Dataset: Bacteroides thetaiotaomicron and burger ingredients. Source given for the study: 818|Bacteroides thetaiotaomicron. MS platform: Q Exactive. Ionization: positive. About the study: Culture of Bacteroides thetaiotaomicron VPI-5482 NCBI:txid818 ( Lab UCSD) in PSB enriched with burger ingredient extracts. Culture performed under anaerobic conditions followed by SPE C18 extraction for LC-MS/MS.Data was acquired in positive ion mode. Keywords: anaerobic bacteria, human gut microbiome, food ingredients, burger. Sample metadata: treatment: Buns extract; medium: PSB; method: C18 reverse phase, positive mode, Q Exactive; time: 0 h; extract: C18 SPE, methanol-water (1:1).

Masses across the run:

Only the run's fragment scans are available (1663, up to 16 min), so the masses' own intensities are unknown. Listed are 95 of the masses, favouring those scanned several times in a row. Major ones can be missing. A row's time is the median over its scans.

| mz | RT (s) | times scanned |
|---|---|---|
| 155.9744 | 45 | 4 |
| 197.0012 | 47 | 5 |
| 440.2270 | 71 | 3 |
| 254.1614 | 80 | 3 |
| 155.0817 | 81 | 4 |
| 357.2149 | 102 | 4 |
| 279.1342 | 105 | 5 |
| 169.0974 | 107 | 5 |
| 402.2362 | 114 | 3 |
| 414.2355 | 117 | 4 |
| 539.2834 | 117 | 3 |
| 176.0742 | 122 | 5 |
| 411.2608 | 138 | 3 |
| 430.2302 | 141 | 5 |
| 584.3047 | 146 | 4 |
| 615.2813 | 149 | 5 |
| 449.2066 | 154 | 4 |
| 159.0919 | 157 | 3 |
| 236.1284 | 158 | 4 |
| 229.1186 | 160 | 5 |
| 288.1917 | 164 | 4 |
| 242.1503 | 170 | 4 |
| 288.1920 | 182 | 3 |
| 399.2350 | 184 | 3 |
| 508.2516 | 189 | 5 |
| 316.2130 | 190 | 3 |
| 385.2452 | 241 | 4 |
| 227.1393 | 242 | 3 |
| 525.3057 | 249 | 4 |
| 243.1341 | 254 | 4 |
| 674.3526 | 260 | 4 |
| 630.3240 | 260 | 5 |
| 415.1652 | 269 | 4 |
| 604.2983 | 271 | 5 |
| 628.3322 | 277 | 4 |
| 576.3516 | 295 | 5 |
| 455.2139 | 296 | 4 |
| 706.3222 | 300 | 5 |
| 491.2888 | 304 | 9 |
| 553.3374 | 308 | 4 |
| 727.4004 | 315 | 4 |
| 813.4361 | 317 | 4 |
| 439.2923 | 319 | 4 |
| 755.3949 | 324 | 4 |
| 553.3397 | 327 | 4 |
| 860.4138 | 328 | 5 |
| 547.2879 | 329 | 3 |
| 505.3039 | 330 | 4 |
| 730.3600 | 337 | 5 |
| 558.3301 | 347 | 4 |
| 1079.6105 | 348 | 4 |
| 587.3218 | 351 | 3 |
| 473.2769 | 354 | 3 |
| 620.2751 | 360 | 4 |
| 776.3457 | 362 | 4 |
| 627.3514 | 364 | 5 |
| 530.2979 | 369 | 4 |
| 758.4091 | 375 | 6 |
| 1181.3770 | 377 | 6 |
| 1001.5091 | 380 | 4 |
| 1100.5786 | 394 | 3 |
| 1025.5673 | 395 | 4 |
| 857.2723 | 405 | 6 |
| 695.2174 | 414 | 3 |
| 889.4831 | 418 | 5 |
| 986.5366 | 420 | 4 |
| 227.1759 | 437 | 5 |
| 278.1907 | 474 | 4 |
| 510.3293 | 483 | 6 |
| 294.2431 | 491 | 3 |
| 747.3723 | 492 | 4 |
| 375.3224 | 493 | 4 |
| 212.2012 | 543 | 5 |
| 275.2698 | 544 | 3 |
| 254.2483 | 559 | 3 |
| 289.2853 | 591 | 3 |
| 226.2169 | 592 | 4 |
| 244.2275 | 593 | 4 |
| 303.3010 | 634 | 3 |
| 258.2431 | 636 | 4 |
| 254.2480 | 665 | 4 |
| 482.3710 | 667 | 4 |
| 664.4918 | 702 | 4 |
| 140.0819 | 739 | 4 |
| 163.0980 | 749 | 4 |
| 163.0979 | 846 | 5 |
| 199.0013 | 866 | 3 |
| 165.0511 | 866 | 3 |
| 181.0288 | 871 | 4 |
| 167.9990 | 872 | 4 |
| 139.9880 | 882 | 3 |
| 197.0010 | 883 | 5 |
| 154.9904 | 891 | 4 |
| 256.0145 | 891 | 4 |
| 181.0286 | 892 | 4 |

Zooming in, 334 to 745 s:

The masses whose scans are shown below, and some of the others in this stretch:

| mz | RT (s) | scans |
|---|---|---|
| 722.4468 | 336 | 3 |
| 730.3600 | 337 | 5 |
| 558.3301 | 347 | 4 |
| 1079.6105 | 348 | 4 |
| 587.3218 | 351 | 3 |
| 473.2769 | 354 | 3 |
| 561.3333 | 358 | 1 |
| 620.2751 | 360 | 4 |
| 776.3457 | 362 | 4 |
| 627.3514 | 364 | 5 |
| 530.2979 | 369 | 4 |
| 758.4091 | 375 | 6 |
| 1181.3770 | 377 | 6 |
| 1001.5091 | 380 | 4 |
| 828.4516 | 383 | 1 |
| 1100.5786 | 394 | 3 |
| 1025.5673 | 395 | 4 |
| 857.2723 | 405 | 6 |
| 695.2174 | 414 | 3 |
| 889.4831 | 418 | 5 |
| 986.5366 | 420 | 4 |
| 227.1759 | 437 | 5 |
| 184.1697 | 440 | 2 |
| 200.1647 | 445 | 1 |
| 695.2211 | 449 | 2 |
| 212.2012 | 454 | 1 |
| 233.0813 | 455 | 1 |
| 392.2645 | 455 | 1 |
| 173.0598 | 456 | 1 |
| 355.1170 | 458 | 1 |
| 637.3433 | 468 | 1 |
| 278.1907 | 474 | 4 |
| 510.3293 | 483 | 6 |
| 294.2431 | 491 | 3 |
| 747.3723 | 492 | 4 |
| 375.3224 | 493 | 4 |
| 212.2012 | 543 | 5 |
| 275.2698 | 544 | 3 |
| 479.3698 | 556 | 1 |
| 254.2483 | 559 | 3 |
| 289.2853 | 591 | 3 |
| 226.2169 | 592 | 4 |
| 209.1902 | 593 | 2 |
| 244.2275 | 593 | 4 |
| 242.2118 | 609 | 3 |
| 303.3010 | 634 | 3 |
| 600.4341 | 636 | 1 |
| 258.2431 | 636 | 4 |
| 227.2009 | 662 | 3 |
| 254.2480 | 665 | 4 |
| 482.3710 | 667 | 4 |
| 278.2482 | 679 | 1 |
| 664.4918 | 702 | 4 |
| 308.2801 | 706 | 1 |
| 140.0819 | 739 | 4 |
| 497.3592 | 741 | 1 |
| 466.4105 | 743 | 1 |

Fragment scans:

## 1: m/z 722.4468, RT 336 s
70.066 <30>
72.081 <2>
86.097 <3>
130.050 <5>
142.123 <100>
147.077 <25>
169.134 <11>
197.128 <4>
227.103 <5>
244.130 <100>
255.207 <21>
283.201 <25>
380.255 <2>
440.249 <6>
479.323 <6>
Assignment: Low-mass fragments fit 169.134 C9H17N2O+, 147.077 C5H11N2O3+, 142.123 C8H16NO+, 70.066 C4H8N+. Possible markers: 70.066 (proline immonium).

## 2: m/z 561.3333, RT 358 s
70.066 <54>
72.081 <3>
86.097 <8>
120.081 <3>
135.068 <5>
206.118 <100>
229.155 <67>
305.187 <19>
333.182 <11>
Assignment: Formula candidates: C34H45N2O5+, score 0.64. Top candidate: [M+H]+ of C34H44N2O5. Under C34H45N2O5+: fragment formulas: 333.182 C18H25N2O4+, 305.187 C17H25N2O3+, 229.155 C11H21N2O3+, 206.118 C12H16NO2+, 86.097 C5H12N+, 70.066 C4H8N+.

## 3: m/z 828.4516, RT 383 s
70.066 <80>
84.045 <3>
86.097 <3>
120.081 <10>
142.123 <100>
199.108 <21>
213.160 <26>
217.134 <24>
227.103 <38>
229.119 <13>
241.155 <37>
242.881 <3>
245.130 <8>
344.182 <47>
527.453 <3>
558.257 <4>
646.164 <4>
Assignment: Low-mass fragments fit 142.123 C8H16NO+, 120.081 C8H10N+, 70.066 C4H8N+. Possible markers: 70.066 (proline immonium).

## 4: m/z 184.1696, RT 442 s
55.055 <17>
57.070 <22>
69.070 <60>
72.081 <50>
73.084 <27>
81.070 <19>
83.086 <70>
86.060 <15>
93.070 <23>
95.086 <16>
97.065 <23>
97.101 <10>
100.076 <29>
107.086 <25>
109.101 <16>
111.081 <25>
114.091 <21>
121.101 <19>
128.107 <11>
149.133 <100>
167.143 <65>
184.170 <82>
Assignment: The ion is C11H22NO+.
Peak formulas, by exact mass: 184.170 C11H22NO+ (precursor); 167.143 C11H19O+; 149.133 C11H17+; 128.107 C7H14NO+; 121.101 C9H13+; 114.091 C6H12NO+; 111.081 C7H11O+; 109.101 C8H13+; 107.086 C8H11+; 100.076 C5H10NO+; 97.101 C7H13+; 97.065 C6H9O+; 95.086 C7H11+; 93.070 C7H9+; 86.060 C4H8NO+; 83.086 C6H11+; 81.070 C6H9+; 72.081 C4H10N+; 69.070 C5H9+; 57.070 C4H9+; 55.055 C4H7+

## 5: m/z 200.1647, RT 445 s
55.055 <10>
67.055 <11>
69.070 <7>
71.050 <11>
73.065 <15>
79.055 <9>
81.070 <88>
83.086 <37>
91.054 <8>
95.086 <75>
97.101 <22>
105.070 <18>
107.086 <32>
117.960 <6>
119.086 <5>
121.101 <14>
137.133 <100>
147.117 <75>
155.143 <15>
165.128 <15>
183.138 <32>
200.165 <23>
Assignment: The ion is C11H22NO2+.
Peak formulas, by exact mass: 200.165 C11H22NO2+ (precursor); 183.138 C11H19O2+; 165.128 C11H17O+; 155.143 C10H19O+; 147.117 C11H15+; 137.133 C10H17+; 121.101 C9H13+; 119.086 C9H11+; 107.086 C8H11+; 105.070 C8H9+; 97.101 C7H13+; 95.086 C7H11+; 91.054 C7H7+; 83.086 C6H11+; 81.070 C6H9+; 79.055 C6H7+; 73.065 C4H9O+; 71.050 C4H7O+; 69.070 C5H9+; 67.055 C5H7+; 55.055 C4H7+

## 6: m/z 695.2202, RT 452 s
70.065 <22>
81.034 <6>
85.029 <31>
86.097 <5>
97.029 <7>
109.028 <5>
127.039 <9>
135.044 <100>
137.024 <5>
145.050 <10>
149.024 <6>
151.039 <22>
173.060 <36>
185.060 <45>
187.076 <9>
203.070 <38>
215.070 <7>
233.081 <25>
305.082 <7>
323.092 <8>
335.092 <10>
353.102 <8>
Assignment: Best formula C32H38O17 as [M+H]+; not identified further.
Peak formulas, by exact mass: 353.102 C20H17O6+; 335.092 C20H15O5+; 323.092 C19H15O5+; 305.082 C19H13O4+; 233.081 C13H13O4+; 215.070 C13H11O3+; 203.070 C12H11O3+; 187.076 C12H11O2+; 185.060 C12H9O2+; 173.060 C11H9O2+; 151.039 C8H7O3+; 149.024 C8H5O3+; 145.050 C6H9O4+; 137.024 C7H5O3+; 135.044 C8H7O2+; 127.039 C6H7O3+; 109.028 C6H5O2+; 97.029 C5H5O2+; 85.029 C4H5O2+; 81.034 C5H5O+

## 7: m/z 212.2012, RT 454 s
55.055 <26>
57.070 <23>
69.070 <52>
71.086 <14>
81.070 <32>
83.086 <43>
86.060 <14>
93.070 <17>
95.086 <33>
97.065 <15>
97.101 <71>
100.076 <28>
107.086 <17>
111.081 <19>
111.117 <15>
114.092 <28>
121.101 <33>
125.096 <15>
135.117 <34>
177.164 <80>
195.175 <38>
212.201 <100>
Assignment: The ion is C13H26NO+.
Peak formulas, by exact mass: 212.201 C13H26NO+ (precursor); 195.175 C13H23O+; 177.164 C13H21+; 135.117 C10H15+; 125.096 C8H13O+; 114.092 C6H12NO+; 111.117 C8H15+; 111.081 C7H11O+; 107.086 C8H11+; 100.076 C5H10NO+; 97.101 C7H13+; 97.065 C6H9O+; 95.086 C7H11+; 93.070 C7H9+; 86.060 C4H8NO+; 83.086 C6H11+; 81.070 C6H9+; 71.086 C5H11+; 69.070 C5H9+; 57.070 C4H9+; 55.055 C4H7+

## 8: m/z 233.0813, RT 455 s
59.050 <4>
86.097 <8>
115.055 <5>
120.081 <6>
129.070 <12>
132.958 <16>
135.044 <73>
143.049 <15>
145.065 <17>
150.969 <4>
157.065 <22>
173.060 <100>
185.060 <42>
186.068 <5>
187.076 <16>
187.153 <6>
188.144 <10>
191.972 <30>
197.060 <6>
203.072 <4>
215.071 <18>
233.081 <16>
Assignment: The ion is C13H13O4+.
Peak formulas, by exact mass: 233.081 C13H13O4+ (precursor); 215.071 C13H11O3+; 197.060 C13H9O2+; 187.076 C12H11O2+; 185.060 C12H9O2+; 173.060 C11H9O2+; 157.065 C11H9O+; 145.065 C10H9O+; 143.049 C10H7O+; 135.044 C8H7O2+; 129.070 C10H9+; 115.055 C9H7+; 59.050 C3H7O+

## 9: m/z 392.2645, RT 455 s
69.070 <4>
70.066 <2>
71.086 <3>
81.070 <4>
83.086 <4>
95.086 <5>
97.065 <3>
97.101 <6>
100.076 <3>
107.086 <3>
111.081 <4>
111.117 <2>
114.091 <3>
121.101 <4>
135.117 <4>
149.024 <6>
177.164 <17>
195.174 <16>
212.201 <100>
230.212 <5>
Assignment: C19H38NO7+; most likely C19H37NO7 as [M+H]+. No structure assigned.
Peak formulas, by exact mass: 230.212 C13H28NO2+; 212.201 C13H26NO+; 195.174 C13H23O+; 177.164 C13H21+; 149.024 C8H5O3+; 135.117 C10H15+; 97.101 C7H13+; 95.086 C7H11+

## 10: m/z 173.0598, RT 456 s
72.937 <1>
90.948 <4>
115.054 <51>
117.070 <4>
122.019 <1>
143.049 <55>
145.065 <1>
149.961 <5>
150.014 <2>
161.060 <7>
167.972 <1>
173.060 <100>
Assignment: The ion is C11H9O2+.
Peak formulas, by exact mass: 173.060 C11H9O2+ (precursor); 143.049 C10H7O+; 117.070 C9H9+; 115.054 C9H7+

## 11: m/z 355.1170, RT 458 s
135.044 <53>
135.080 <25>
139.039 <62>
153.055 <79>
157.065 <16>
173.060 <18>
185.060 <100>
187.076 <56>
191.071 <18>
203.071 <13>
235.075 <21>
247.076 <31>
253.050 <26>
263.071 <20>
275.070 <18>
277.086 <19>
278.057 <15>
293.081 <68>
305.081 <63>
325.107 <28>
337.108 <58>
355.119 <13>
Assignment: The ion is C20H19O6+.
Peak formulas, by exact mass: 355.119 C20H19O6+ (precursor); 337.108 C20H17O5+; 325.107 C19H17O5+; 305.081 C19H13O4+; 293.081 C18H13O4+; 278.057 C17H10O4+•; 277.086 C18H13O3+; 275.070 C18H11O3+; 263.071 C17H11O3+; 253.050 C15H9O4+; 247.076 C17H11O2+; 235.075 C16H11O2+; 203.071 C12H11O3+; 191.071 C11H11O3+; 187.076 C12H11O2+; 185.060 C12H9O2+; 173.060 C11H9O2+; 157.065 C11H9O+; 153.055 C8H9O3+; 139.039 C7H7O3+; 135.080 C9H11O+; 135.044 C8H7O2+

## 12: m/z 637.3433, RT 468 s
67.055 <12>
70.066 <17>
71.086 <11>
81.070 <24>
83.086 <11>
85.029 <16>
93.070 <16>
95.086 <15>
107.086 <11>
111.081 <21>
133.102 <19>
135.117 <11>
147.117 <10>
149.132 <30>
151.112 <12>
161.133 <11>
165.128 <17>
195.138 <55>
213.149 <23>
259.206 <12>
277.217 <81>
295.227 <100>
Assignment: Low-mass fragments fit 165.128 C11H17O+, 161.133 C12H17+, 151.112 C10H15O+, 149.132 C11H17+, 147.117 C11H15+, 135.117 C10H15+, 133.102 C10H13+, 111.081 C7H11O+, 107.086 C8H11+, 95.086 C7H11+, 93.070 C7H9+, 85.029 C4H5O2+, 83.086 C6H11+, 81.070 C6H9+, 71.086 C5H11+, 70.066 C4H8N+, 67.055 C5H7+. Possible markers: 70.066 (proline immonium).

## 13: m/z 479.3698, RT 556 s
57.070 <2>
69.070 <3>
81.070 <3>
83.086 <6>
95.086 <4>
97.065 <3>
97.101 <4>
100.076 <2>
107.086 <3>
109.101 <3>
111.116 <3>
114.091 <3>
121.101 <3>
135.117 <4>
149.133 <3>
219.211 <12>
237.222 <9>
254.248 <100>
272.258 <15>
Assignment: Formula candidates: C24H51N2O7+, score 0.59. Under C24H51N2O7+: fragments: 272.258 C16H34NO2+, 254.248 C16H32NO+, 237.222 C16H29O+, 219.211 C16H27+, 135.117 C10H15+, 83.086 C6H11+.

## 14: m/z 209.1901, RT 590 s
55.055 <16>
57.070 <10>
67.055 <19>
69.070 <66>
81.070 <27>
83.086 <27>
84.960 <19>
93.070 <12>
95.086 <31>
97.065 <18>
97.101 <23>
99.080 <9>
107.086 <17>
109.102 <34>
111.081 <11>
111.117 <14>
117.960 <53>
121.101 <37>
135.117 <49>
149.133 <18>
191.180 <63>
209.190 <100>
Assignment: C14H25O+; most likely C14H26O2 as [M+H-H2O]+. No structure assigned.
Peak formulas, by exact mass: 209.190 C14H25O+ (precursor); 191.180 C14H23+; 149.133 C11H17+; 135.117 C10H15+; 121.101 C9H13+; 111.117 C8H15+; 111.081 C7H11O+; 109.102 C8H13+; 107.086 C8H11+; 99.080 C6H11O+; 97.101 C7H13+; 97.065 C6H9O+; 95.086 C7H11+; 93.070 C7H9+; 83.086 C6H11+; 81.070 C6H9+; 69.070 C5H9+; 67.055 C5H7+; 57.070 C4H9+; 55.055 C4H7+

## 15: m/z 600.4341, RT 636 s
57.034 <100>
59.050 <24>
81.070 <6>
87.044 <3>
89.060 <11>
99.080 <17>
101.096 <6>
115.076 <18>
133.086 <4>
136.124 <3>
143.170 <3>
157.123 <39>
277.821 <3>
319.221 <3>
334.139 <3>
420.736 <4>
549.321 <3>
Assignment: C29H62NO11+; most likely C29H58O11 as [M+NH4]+. No structure assigned.
Peak formulas, by exact mass: 157.123 C9H17O2+; 115.076 C6H11O2+; 101.096 C6H13O+; 99.080 C6H11O+; 89.060 C4H9O2+; 81.070 C6H9+; 59.050 C3H7O+; 57.034 C3H5O+

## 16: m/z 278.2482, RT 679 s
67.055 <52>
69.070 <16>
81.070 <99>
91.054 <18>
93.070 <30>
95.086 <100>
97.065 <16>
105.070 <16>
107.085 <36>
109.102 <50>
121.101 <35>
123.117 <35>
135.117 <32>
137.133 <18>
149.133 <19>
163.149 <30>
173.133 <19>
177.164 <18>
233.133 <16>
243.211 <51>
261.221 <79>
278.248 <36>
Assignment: Likely the lipid FA 18:3 amide (C18H31NO, [M+H]+).
Peak formulas, by exact mass: 278.248 C18H32NO+ (precursor); 261.221 C18H29O+; 243.211 C18H27+; 177.164 C13H21+; 163.149 C12H19+; 149.133 C11H17+; 137.133 C10H17+; 135.117 C10H15+; 123.117 C9H15+; 121.101 C9H13+; 109.102 C8H13+; 107.085 C8H11+; 105.070 C8H9+; 97.065 C6H9O+; 95.086 C7H11+; 93.070 C7H9+; 91.054 C7H7+; 81.070 C6H9+; 69.070 C5H9+; 67.055 C5H7+

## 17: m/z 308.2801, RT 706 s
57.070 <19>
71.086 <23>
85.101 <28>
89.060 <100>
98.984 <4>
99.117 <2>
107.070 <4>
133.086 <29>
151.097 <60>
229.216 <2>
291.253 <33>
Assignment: Tentatively 2-[2-(2-decoxyethoxy)ethoxy]ethanol, CCCCCCCCCCOCCOCCOCCO or a related isomer (C16H34O4, [M+NH4]+). Class: Organooxygen compounds.
Peak formulas, by exact mass: 291.253 C16H35O4+; 151.097 C6H15O4+; 107.070 C4H11O3+; 85.101 C6H13+; 71.086 C5H11+; 57.070 C4H9+

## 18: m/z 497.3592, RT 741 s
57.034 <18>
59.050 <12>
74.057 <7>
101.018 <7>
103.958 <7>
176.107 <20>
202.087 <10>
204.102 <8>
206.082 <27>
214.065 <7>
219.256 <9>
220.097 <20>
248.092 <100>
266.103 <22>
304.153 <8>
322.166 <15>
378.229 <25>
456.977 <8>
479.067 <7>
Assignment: Low-mass fragments fit 59.050 C3H7O+, 57.034 C3H5O+.

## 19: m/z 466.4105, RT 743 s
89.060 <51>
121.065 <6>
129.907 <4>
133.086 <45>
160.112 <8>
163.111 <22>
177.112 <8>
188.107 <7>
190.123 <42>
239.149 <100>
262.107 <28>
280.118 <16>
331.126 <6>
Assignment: C25H56NO6+; most likely C25H52O6 as [M+NH4]+. No structure assigned.
Ranked candidates for C25H52O6 [M+NH4]+: CCCCCCCCCCCCCCCOCCOCCOCCOCCOCCO (0.30); CCCCCCCCCCCCCC(C)OCCOCCOCCOCCOCCO (in silico) (0.04); not listed (0.66)
Peak formulas, by exact mass: 239.149 C10H23O6+; 163.111 C11H15O+; 160.112 C11H14N+; 121.065 C8H9O+

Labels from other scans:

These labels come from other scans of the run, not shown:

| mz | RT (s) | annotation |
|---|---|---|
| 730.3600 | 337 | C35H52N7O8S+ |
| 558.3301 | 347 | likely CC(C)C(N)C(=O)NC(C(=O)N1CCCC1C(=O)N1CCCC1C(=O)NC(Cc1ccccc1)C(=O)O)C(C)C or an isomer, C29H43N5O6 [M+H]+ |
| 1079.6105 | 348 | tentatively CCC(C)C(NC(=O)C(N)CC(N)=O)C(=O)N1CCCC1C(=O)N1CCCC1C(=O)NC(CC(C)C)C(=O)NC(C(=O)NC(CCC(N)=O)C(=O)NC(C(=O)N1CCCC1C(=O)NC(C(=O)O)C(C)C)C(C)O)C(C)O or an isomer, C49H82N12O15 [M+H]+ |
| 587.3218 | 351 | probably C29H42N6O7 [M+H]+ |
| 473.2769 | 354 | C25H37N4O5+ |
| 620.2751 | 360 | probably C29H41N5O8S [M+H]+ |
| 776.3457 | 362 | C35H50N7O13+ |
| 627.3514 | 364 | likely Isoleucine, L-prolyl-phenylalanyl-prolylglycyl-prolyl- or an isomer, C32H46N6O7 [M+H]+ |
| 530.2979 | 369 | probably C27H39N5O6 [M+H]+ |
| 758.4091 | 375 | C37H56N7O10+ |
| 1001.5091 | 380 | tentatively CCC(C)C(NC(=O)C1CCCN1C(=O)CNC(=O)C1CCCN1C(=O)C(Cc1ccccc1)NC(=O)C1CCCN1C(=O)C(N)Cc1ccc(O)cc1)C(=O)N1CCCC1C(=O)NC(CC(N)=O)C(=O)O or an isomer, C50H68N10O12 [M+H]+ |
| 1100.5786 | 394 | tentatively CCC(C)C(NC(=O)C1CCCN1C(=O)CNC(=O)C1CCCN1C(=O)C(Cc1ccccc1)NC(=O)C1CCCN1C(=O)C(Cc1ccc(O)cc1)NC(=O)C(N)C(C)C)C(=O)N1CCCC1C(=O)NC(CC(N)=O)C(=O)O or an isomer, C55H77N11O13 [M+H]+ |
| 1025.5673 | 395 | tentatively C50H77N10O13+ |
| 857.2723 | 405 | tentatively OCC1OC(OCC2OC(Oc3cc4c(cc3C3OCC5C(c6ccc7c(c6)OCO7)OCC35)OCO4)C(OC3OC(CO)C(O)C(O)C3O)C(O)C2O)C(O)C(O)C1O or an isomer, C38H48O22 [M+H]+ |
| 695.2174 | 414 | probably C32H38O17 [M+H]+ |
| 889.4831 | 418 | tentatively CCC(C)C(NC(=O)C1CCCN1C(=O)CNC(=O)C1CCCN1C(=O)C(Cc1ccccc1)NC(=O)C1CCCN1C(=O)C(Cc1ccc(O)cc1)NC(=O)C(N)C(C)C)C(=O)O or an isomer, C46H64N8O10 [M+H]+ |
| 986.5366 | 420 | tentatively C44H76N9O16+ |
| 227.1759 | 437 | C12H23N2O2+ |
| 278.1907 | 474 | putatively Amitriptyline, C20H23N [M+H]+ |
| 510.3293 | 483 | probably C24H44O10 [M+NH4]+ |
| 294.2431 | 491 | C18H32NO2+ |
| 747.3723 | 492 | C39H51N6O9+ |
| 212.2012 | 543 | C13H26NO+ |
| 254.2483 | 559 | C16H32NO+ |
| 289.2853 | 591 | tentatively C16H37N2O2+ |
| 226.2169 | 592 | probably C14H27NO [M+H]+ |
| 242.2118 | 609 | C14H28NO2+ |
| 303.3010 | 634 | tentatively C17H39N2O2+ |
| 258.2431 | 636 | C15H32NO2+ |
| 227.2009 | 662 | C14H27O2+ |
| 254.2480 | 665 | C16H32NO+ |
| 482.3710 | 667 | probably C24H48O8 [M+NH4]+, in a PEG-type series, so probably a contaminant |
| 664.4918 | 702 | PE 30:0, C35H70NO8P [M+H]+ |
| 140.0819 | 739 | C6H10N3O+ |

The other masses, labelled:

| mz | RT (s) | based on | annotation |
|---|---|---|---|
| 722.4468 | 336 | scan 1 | unknown |
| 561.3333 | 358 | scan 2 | unknown |
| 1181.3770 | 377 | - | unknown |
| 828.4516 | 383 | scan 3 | unknown |
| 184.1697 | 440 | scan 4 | C11H22NO+ |
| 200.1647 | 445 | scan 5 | C11H22NO2+ |
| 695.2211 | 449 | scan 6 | probably C32H38O17 [M+H]+ |
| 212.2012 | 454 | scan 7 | C13H26NO+ |
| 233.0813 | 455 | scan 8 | C13H13O4+ |
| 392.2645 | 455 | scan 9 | probably C19H37NO7 [M+H]+ |
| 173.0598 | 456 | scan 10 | C11H9O2+ |
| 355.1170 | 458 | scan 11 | C20H19O6+ |
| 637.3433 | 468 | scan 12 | unknown |
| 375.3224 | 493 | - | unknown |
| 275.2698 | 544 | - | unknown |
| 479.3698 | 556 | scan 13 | unknown |
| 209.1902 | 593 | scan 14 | probably C14H26O2 [M+H-H2O]+ |
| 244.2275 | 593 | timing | probably [M+NH4]+ of the molecule that gives 209.1902 (C14H26O2) |
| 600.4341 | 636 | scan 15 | probably C29H58O11 [M+NH4]+ |
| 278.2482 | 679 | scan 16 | likely FA 18:3 amide, C18H31NO [M+H]+ |
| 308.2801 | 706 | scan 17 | tentatively 2-[2-(2-decoxyethoxy)ethoxy]ethanol or an isomer, C16H34O4 [M+NH4]+, usually a lab contaminant |
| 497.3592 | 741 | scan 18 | unknown |
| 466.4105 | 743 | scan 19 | probably C25H52O6 [M+NH4]+ |

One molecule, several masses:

- At 593 s, 2 masses probably come from one molecule, C14H26O2: 209.1902 [M+H-H2O]+ and 244.2275 [M+NH4]+.